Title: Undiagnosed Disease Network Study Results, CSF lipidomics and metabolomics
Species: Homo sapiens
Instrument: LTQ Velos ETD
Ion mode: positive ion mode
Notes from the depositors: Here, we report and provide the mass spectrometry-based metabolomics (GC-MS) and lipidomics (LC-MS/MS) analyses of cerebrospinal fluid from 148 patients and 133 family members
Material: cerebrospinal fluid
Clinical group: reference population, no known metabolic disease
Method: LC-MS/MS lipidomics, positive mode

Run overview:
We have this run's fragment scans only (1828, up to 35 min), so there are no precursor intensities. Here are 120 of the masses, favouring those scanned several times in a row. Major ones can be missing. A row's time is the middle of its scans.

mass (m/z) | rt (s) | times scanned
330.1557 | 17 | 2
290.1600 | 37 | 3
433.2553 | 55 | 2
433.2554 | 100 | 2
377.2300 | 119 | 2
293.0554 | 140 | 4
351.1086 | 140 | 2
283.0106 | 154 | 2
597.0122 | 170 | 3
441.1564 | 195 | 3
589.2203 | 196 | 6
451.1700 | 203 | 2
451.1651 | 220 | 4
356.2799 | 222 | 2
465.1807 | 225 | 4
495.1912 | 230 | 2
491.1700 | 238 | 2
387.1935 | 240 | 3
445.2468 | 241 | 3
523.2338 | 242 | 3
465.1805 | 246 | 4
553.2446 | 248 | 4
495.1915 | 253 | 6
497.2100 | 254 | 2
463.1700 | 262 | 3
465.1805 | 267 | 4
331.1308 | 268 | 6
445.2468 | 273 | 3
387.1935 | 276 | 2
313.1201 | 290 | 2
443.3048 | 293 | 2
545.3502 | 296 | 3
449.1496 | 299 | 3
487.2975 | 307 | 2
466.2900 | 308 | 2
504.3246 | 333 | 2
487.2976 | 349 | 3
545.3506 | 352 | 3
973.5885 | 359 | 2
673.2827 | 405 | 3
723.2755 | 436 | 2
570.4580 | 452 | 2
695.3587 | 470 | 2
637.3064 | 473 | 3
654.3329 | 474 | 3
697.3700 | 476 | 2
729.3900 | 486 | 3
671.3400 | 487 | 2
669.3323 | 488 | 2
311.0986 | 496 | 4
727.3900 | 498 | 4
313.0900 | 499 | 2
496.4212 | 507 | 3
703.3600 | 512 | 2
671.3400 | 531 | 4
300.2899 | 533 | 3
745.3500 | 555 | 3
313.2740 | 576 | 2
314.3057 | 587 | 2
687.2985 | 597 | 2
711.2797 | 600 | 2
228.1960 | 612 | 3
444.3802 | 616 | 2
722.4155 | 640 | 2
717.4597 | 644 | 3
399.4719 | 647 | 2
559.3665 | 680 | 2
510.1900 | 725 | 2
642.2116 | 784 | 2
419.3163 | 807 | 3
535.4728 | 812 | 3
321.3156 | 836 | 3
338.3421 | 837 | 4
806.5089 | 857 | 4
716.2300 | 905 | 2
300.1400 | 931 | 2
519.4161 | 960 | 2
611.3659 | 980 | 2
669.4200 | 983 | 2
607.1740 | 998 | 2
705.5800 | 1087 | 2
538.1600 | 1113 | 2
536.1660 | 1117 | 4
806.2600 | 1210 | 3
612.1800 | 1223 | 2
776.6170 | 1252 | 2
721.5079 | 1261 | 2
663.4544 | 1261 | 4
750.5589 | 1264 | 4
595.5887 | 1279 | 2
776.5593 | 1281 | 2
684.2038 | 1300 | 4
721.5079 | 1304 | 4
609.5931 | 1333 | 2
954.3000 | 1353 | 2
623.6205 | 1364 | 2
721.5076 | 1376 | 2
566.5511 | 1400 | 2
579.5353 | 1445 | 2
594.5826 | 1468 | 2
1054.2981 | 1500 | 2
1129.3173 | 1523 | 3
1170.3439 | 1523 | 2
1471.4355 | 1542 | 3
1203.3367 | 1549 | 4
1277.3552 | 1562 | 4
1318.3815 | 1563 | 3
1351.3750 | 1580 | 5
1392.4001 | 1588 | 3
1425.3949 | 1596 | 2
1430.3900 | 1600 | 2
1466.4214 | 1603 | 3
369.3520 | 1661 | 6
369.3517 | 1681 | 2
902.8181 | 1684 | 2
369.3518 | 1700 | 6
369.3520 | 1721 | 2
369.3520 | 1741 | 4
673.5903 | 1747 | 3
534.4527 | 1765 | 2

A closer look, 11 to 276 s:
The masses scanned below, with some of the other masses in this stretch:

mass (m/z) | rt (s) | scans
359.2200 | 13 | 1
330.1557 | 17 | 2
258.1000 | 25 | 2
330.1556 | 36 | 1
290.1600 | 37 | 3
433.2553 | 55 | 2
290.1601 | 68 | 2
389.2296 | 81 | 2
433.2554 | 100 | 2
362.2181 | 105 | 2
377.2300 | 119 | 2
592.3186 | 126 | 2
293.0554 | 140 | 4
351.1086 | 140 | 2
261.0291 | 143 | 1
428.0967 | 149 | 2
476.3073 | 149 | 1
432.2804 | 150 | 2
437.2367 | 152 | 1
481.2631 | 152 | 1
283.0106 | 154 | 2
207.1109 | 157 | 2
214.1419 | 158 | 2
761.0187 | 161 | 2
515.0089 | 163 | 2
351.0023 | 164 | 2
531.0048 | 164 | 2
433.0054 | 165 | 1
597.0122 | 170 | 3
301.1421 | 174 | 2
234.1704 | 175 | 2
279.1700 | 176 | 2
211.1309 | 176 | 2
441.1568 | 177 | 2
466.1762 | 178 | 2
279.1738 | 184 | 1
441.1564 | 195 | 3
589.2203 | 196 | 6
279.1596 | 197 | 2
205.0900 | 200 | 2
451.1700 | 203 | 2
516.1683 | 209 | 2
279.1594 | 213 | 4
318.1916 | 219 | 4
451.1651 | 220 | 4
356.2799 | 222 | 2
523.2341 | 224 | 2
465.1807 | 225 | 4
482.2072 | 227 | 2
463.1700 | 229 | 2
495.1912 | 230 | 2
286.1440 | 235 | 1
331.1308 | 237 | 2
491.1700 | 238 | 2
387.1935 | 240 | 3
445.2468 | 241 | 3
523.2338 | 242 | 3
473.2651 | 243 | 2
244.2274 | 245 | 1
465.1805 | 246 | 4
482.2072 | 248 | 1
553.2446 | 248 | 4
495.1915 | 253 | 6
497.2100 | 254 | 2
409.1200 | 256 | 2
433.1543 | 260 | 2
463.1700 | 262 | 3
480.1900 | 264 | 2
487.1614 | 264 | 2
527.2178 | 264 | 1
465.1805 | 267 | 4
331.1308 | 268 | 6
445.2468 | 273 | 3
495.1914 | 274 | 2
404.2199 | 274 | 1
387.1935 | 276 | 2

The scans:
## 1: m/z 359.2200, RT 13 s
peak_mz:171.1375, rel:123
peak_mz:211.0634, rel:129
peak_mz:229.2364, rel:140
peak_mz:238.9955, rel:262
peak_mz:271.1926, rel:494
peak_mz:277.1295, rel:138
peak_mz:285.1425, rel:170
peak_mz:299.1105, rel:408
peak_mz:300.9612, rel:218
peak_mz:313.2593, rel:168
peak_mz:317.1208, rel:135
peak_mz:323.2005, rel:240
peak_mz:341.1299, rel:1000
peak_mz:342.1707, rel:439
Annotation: Neutral losses: 2 H2O to 323.2005. No confident formula. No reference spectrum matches.

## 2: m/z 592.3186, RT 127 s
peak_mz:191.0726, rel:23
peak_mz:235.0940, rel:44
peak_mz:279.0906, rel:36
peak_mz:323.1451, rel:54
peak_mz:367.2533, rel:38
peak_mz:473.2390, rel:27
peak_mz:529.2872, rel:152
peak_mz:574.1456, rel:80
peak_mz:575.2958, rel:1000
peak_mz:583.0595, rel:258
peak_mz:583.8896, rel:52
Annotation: Neutral losses: NH3 to 575.2958. Tentative formulas, best first: C37H42N3O4+, score 0.11; C34H43FN3O5+, score 0.10. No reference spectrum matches.

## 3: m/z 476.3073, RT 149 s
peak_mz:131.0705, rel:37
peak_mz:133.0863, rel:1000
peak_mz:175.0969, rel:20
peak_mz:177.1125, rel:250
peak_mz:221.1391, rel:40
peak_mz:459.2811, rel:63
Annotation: [M+NH4]+ of C20H42O11, probably decaethylene glycol, OCCOCCOCCOCCOCCOCCOCCOCCOCCOCCO. Class: Organooxygen compounds.
Peak assignments:
133.0863 C6H13O3+
177.1125 C8H17O4+
221.1391 C10H21O5+
459.2811 C20H43O11+ (NH3 lost)
Candidates for C20H42O11 [M+NH4]+, with the chance of each:
decaethylene glycol, OCCOCCOCCOCCOCCOCCOCCOCCOCCOCCO: 87%
none of these: 13%

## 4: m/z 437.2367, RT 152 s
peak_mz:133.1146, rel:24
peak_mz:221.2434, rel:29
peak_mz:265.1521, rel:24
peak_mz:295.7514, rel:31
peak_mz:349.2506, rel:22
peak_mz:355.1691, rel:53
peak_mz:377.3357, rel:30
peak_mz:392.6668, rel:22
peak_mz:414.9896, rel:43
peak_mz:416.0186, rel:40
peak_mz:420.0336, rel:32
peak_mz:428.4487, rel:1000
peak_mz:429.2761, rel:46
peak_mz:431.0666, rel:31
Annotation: Composition C18H38NaO10+; not identified further. This ion alone may not settle the call.

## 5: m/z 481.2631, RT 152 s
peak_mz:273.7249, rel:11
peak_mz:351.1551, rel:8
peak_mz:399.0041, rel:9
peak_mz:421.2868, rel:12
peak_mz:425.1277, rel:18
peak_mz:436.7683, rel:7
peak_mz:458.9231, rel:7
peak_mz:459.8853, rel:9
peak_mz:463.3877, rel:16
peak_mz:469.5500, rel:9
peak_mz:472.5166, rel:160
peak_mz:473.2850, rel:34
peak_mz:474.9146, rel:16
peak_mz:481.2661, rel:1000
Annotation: Elutes with scan 3, and together they fit one molecule, C20H42O11, as [M+NH4]+ there and [M+Na]+ here. That would make the ion C20H42NaO11+.

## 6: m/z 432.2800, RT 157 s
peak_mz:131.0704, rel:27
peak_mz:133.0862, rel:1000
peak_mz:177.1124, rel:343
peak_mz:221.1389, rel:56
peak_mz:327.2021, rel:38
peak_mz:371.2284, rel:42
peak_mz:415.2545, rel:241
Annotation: Best structure, with high confidence: Nonaethylene glycol, OCCOCCOCCOCCOCCOCCOCCOCCOCCO (C18H38O10, [M+NH4]+). Class: Organooxygen compounds.
Peak assignments:
133.0862 C6H13O3+
177.1124 C8H17O4+
221.1389 C10H21O5+
371.2284 C16H35O9+ (C2H7NO lost)
415.2545 C18H39O10+ (NH3 lost)
Candidates for C18H38O10 [M+NH4]+, with the chance of each:
Nonaethylene glycol, OCCOCCOCCOCCOCCOCCOCCOCCOCCO: 92%
none of these: 8%

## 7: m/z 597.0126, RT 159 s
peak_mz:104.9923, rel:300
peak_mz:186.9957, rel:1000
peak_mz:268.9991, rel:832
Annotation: Probably not a sample metabolite as such: salt cluster ion, C14H21O14Na8+.

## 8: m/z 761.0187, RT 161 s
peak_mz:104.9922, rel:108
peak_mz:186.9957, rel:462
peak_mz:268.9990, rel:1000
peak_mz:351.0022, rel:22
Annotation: Probably not a sample metabolite as such: salt cluster ion, C18H27O18Na10+.

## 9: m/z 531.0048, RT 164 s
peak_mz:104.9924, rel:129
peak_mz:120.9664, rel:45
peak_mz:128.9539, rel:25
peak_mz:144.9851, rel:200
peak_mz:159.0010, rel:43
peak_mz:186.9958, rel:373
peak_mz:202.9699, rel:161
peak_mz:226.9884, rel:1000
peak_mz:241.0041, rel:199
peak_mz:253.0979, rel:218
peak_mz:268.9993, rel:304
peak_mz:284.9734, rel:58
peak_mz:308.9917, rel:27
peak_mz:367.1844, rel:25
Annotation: Reads as inorganic or metal-containing ion. A better scan would help confirm this.

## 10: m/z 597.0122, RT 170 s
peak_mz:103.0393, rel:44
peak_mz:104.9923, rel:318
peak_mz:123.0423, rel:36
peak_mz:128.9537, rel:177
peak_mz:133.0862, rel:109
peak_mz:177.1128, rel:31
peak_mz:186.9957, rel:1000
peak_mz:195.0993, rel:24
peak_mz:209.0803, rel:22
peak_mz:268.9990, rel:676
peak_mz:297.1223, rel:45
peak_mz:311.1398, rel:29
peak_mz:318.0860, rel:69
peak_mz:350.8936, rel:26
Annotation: Probably not a sample metabolite as such: salt cluster ion, C14H21O14Na8+.

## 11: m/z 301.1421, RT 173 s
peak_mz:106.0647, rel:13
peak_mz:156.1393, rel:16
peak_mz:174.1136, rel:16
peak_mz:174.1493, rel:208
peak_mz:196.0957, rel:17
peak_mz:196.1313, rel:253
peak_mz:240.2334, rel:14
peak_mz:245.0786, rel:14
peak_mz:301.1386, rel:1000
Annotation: Composition C16H22NaO4+; not identified further. This ion alone may not settle the call.

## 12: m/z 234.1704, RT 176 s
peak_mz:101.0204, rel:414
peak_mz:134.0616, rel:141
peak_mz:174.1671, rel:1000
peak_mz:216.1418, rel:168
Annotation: Composition C11H24NO4+; not identified further. A better scan would help confirm this. Much of the strong signal is not assigned to this ion.

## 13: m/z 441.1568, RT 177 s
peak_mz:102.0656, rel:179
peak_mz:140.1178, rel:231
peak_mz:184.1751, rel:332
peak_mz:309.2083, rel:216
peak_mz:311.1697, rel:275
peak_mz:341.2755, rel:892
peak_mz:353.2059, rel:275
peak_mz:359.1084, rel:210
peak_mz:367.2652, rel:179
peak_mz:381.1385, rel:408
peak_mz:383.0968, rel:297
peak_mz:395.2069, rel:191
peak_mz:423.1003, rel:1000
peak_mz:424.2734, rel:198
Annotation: Neutral losses: C2H4O2 to 381.1385. Low-mass fragments fit 102.0656 C3H8N3O+. No confident formula. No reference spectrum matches.

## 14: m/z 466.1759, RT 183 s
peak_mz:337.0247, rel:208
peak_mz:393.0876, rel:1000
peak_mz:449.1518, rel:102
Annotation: Neutral losses: NH3 to 449.1518. Tentative formulas, best first: C28H24N3O4+, score 0.42. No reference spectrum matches.

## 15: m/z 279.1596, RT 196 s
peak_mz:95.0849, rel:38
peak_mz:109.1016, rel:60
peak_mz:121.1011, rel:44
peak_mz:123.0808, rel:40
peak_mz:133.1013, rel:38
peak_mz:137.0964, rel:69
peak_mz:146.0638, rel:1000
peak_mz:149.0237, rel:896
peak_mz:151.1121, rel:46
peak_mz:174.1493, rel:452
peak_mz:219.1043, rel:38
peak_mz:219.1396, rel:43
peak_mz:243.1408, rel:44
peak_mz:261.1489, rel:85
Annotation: Composition C16H23O4+; not identified further. A better scan would help confirm this.

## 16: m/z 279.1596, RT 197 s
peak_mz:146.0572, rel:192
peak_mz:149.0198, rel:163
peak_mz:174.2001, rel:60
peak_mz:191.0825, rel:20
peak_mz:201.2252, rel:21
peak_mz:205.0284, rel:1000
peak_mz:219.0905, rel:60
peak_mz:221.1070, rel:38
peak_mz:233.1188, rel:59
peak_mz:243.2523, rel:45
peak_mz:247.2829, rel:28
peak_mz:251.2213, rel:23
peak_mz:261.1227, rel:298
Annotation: Composition C16H23O4+; not identified further. A better scan would help confirm this. Much of the strong signal is not assigned to this ion.

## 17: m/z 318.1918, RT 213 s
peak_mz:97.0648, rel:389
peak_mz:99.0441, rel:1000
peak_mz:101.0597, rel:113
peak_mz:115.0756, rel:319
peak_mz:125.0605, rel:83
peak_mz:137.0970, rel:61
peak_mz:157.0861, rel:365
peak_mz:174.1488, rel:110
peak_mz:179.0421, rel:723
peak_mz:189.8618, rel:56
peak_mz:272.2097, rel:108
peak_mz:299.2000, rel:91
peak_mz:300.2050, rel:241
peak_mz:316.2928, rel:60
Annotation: Best ion formula, uncertain: C15H28NO6+.
Peak assignments:
97.0648 C6H9O+
99.0441 C5H7O2+
101.0597 C5H9O2+
115.0756 C6H11O2+
125.0605 C7H9O2+
137.0970 C9H13O+
157.0861 C8H13O3+
174.1488 C9H20NO2+

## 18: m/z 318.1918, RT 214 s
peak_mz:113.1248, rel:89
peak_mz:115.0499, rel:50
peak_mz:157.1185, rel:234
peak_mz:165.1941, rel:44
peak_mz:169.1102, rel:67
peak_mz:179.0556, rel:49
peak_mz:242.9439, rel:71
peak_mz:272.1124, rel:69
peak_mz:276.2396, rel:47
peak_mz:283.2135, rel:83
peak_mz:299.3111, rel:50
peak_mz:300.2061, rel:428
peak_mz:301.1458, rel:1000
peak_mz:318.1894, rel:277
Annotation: Best ion formula, uncertain: C15H28NO6+. A better scan would help confirm this. Much of the strong signal is not assigned to this ion.

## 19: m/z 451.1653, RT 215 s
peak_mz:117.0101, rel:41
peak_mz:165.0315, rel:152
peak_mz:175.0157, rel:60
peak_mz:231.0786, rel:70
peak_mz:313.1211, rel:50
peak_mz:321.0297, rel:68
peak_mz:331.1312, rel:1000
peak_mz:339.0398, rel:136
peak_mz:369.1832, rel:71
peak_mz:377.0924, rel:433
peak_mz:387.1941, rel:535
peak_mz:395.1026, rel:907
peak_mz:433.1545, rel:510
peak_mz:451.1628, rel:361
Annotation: Neutral losses: H2O to 433.1545, C4H8 to 395.1026. Tentative formulas, best first: C21H28N2O7P+, score 0.18. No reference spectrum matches.

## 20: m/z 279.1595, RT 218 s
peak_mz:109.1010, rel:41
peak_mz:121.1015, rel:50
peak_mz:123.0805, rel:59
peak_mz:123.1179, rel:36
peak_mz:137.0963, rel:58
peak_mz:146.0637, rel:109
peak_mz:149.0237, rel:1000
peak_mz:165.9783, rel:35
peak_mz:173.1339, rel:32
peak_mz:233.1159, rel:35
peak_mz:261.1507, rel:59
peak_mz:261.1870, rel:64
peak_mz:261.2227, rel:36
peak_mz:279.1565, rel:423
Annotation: C16H23O4+; most likely C16H22O4 as [M+H]+. No structure assigned.
Peak assignments:
109.1010 C8H13+
121.1015 C9H13+
123.0805 C8H11O+
137.0963 C9H13O+
149.0237 C8H5O3+
261.1507 C16H21O3+ (H2O lost)
279.1565 C16H23O4+ precursor
Candidates for C16H22O4 [M+H]+, with the chance of each:
Dibutyl phthalate, CCCCOC(=O)c1ccccc1C(=O)OCCCC: 16%
Octyl hydrogen phthalate, CCCCCCCCOC(=O)c1ccccc1C(=O)O: 6%
Diisobutyl phthalate, CC(C)COC(=O)c1ccccc1C(=O)OCC(C)C: 5%
none of these: 73%

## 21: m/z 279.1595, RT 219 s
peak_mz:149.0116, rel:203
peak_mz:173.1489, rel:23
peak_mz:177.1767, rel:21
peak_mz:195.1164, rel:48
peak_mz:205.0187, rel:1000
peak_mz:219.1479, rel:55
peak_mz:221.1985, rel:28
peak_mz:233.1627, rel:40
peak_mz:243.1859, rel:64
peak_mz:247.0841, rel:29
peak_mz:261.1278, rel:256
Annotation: Composition C16H23O4+; not identified further. A better scan would help confirm this. Much of the strong signal is not assigned to this ion.

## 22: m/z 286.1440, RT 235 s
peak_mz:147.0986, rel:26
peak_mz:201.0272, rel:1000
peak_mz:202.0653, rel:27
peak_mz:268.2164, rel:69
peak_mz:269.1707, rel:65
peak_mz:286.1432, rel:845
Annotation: Best ion formula, uncertain: C17H20NO3+. A better scan would help confirm this. Much of the strong signal is not assigned to this ion.

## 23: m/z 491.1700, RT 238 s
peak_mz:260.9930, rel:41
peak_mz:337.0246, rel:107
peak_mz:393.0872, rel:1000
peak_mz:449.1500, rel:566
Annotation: Tentative formulas, best first: C20H31N2O10S+, score 0.22. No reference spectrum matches.

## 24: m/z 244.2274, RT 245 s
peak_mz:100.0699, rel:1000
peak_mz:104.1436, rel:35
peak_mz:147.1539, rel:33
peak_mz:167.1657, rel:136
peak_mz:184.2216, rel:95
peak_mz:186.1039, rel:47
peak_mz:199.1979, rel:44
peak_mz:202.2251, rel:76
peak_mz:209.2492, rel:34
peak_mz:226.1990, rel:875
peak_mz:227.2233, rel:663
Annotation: Best ion formula, uncertain: C14H30NO2+.

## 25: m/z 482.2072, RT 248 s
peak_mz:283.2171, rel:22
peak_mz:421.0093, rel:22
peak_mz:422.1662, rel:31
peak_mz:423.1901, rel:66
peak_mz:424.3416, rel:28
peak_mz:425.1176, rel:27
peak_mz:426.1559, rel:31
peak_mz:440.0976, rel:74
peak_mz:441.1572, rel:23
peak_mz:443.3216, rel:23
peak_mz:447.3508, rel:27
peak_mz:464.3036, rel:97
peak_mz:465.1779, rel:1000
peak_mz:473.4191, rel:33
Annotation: No confident formula. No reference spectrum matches.

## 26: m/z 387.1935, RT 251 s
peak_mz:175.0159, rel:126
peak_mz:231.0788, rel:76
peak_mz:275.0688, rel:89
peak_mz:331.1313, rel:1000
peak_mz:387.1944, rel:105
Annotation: Neutral losses: C4H8 to 331.1313. Tentative formulas, best first: C19H32O6P+, score 0.40. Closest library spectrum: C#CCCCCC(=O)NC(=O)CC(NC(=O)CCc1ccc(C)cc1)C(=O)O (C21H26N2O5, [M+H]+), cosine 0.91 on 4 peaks; too weak to name it.

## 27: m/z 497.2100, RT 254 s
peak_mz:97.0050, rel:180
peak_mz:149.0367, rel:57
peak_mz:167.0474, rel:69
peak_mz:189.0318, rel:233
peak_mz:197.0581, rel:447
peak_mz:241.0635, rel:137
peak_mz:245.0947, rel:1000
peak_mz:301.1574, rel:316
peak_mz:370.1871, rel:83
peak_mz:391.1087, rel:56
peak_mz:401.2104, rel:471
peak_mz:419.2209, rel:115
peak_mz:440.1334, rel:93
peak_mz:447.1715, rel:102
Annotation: Best ion formula, uncertain: C21H39O9P2+.
Peak assignments:
97.0050 CH6O3P+
149.0367 C5H10O3P+
167.0474 C5H12O4P+
189.0318 C7H10O4P+
197.0581 C6H14O5P+
301.1574 C15H26O4P+
401.2104 C20H34O6P+ (CH5O3P lost)
447.1715 C20H33O7P2+

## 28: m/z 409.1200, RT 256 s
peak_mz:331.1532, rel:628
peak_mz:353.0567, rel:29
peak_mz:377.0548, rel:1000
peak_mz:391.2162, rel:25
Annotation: Reads as metal adduct ion. A better scan would help confirm this.

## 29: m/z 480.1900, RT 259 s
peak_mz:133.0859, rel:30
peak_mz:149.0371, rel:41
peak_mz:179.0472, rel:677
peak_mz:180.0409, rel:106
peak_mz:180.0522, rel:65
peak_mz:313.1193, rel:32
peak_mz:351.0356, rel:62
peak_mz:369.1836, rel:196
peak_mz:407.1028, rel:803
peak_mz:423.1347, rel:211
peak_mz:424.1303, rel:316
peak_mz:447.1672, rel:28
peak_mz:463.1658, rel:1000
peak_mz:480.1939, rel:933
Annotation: Neutral losses: NH3 to 463.1658, C4H8 to 424.1303. Tentative formulas, best first: C27H27N3NaO4+, score 0.17. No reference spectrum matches.

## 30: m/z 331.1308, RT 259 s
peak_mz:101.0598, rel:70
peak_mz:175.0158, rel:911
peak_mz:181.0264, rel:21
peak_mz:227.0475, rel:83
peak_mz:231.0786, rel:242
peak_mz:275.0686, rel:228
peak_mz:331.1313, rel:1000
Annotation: Best ion formula, uncertain: C15H24O6P+.
Peak assignments:
101.0598 C5H9O2+
175.0158 C6H8O4P+
227.0475 C10H12O4P+
231.0786 C10H16O4P+
275.0686 C11H16O6P+ (C4H8 lost)
331.1313 C15H24O6P+ precursor
Candidates for C15H23O6P [M+H]+, with the chance of each:
CCCCOP(=O)(OCC1(CO)COC1)Oc1ccccc1 (in silico): 15%
none of these: 85%

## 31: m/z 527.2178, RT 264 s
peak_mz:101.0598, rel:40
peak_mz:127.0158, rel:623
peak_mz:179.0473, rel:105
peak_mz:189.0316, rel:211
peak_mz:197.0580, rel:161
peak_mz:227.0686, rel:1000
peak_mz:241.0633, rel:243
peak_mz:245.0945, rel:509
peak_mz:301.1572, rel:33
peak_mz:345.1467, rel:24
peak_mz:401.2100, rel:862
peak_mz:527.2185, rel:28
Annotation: C22H41O10P2+; most likely C22H40O10P2 as [M+H]+. No structure assigned.
Peak assignments:
127.0158 C2H8O4P+
179.0473 C6H12O4P+
189.0316 C7H10O4P+
197.0580 C6H14O5P+
227.0686 C7H16O6P+
401.2100 C20H34O6P+
527.2185 C22H41O10P2+ precursor
Candidates for C22H40O10P2 [M+H]+, with the chance of each:
COP(=O)(OC)OCC(CO)(CO)COP(=O)(OC)Oc1ccc(C(C)(C)C)cc1C(C)(C)C (in silico): 14%
none of these: 86%

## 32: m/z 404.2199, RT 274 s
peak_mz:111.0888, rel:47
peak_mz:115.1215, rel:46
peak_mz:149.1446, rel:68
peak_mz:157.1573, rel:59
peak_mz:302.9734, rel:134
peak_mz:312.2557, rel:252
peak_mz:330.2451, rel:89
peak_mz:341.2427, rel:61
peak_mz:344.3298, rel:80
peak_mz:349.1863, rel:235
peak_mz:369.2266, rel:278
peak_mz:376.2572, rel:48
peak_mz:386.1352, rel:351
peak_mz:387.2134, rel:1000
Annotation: Best ion formula, uncertain: C22H26N7O+. A better scan would help confirm this.

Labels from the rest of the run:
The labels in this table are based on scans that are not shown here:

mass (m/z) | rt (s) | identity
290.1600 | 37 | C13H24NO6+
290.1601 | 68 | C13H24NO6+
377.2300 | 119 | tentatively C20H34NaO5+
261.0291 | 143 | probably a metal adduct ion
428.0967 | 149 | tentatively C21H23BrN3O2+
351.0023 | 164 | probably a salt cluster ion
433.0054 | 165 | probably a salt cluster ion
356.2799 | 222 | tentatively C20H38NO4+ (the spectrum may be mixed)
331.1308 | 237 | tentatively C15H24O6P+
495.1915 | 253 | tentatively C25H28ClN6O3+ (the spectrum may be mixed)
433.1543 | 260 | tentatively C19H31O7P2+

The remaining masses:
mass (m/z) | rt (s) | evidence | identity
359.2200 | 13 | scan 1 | unknown
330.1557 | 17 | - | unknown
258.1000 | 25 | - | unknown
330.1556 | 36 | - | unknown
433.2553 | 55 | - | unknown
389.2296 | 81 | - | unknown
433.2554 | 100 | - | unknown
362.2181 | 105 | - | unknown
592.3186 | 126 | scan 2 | unknown
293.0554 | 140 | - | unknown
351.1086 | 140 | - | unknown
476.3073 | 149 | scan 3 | likely decaethylene glycol, C20H42O11 [M+NH4]+, usually a lab contaminant
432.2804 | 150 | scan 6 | Nonaethylene glycol, C18H38O10 [M+NH4]+, usually a lab contaminant
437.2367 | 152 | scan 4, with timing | probably [M+Na]+ of the molecule that gives 432.2804 (Nonaethylene glycol), usually a lab contaminant
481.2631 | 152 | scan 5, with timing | probably [M+Na]+ of the molecule that gives 476.3073 (likely decaethylene glycol), usually a lab contaminant
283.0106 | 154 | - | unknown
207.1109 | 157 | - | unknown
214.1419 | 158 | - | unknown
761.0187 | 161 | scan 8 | probably a salt cluster ion
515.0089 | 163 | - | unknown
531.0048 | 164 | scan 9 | probably an inorganic or metal-containing ion
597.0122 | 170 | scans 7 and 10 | probably a salt cluster ion
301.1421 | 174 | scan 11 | probably C16H22NaO4+
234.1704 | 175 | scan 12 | probably C11H24NO4+ (the spectrum may be mixed)
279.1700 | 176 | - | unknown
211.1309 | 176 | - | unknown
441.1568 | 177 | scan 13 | unknown
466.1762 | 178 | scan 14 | unknown
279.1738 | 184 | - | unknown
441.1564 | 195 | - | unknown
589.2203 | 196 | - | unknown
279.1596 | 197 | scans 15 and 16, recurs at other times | probably C16H23O4+ (perhaps background, or a peak's tail)
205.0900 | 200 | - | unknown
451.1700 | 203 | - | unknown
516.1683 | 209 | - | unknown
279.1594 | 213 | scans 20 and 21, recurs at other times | probably C16H22O4 [M+H]+ (perhaps background, or a peak's tail)
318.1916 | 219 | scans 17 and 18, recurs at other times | tentatively C15H28NO6+ (perhaps background, or a peak's tail)
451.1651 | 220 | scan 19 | unknown
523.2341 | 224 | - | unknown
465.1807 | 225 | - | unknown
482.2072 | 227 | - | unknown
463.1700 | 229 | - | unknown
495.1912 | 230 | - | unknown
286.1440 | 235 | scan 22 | tentatively C17H20NO3+ (the spectrum may be mixed)
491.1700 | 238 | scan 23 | unknown
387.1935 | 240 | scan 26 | unknown
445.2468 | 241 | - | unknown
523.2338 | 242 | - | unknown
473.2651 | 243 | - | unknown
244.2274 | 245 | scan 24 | tentatively C14H30NO2+
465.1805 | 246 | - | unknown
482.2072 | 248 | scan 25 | unknown
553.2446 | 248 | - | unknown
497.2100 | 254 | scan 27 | tentatively C21H39O9P2+
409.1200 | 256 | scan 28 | probably a metal adduct ion
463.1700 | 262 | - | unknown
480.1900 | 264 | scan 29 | unknown
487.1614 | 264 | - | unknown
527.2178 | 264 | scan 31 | probably C22H40O10P2 [M+H]+
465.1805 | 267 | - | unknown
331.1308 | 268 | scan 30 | tentatively C15H24O6P+
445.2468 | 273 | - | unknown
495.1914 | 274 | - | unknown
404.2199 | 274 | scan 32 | tentatively C22H26N7O+
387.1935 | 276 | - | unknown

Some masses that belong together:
- At 149 s, 2 masses probably come from one molecule, likely decaethylene glycol (C20H42O11), usually a lab contaminant: 476.3073 [M+NH4]+ and 481.2631 [M+Na]+.
- At 150 s, 2 masses probably come from one molecule, Nonaethylene glycol (C18H38O10), usually a lab contaminant: 432.2804 [M+NH4]+ and 437.2367 [M+Na]+.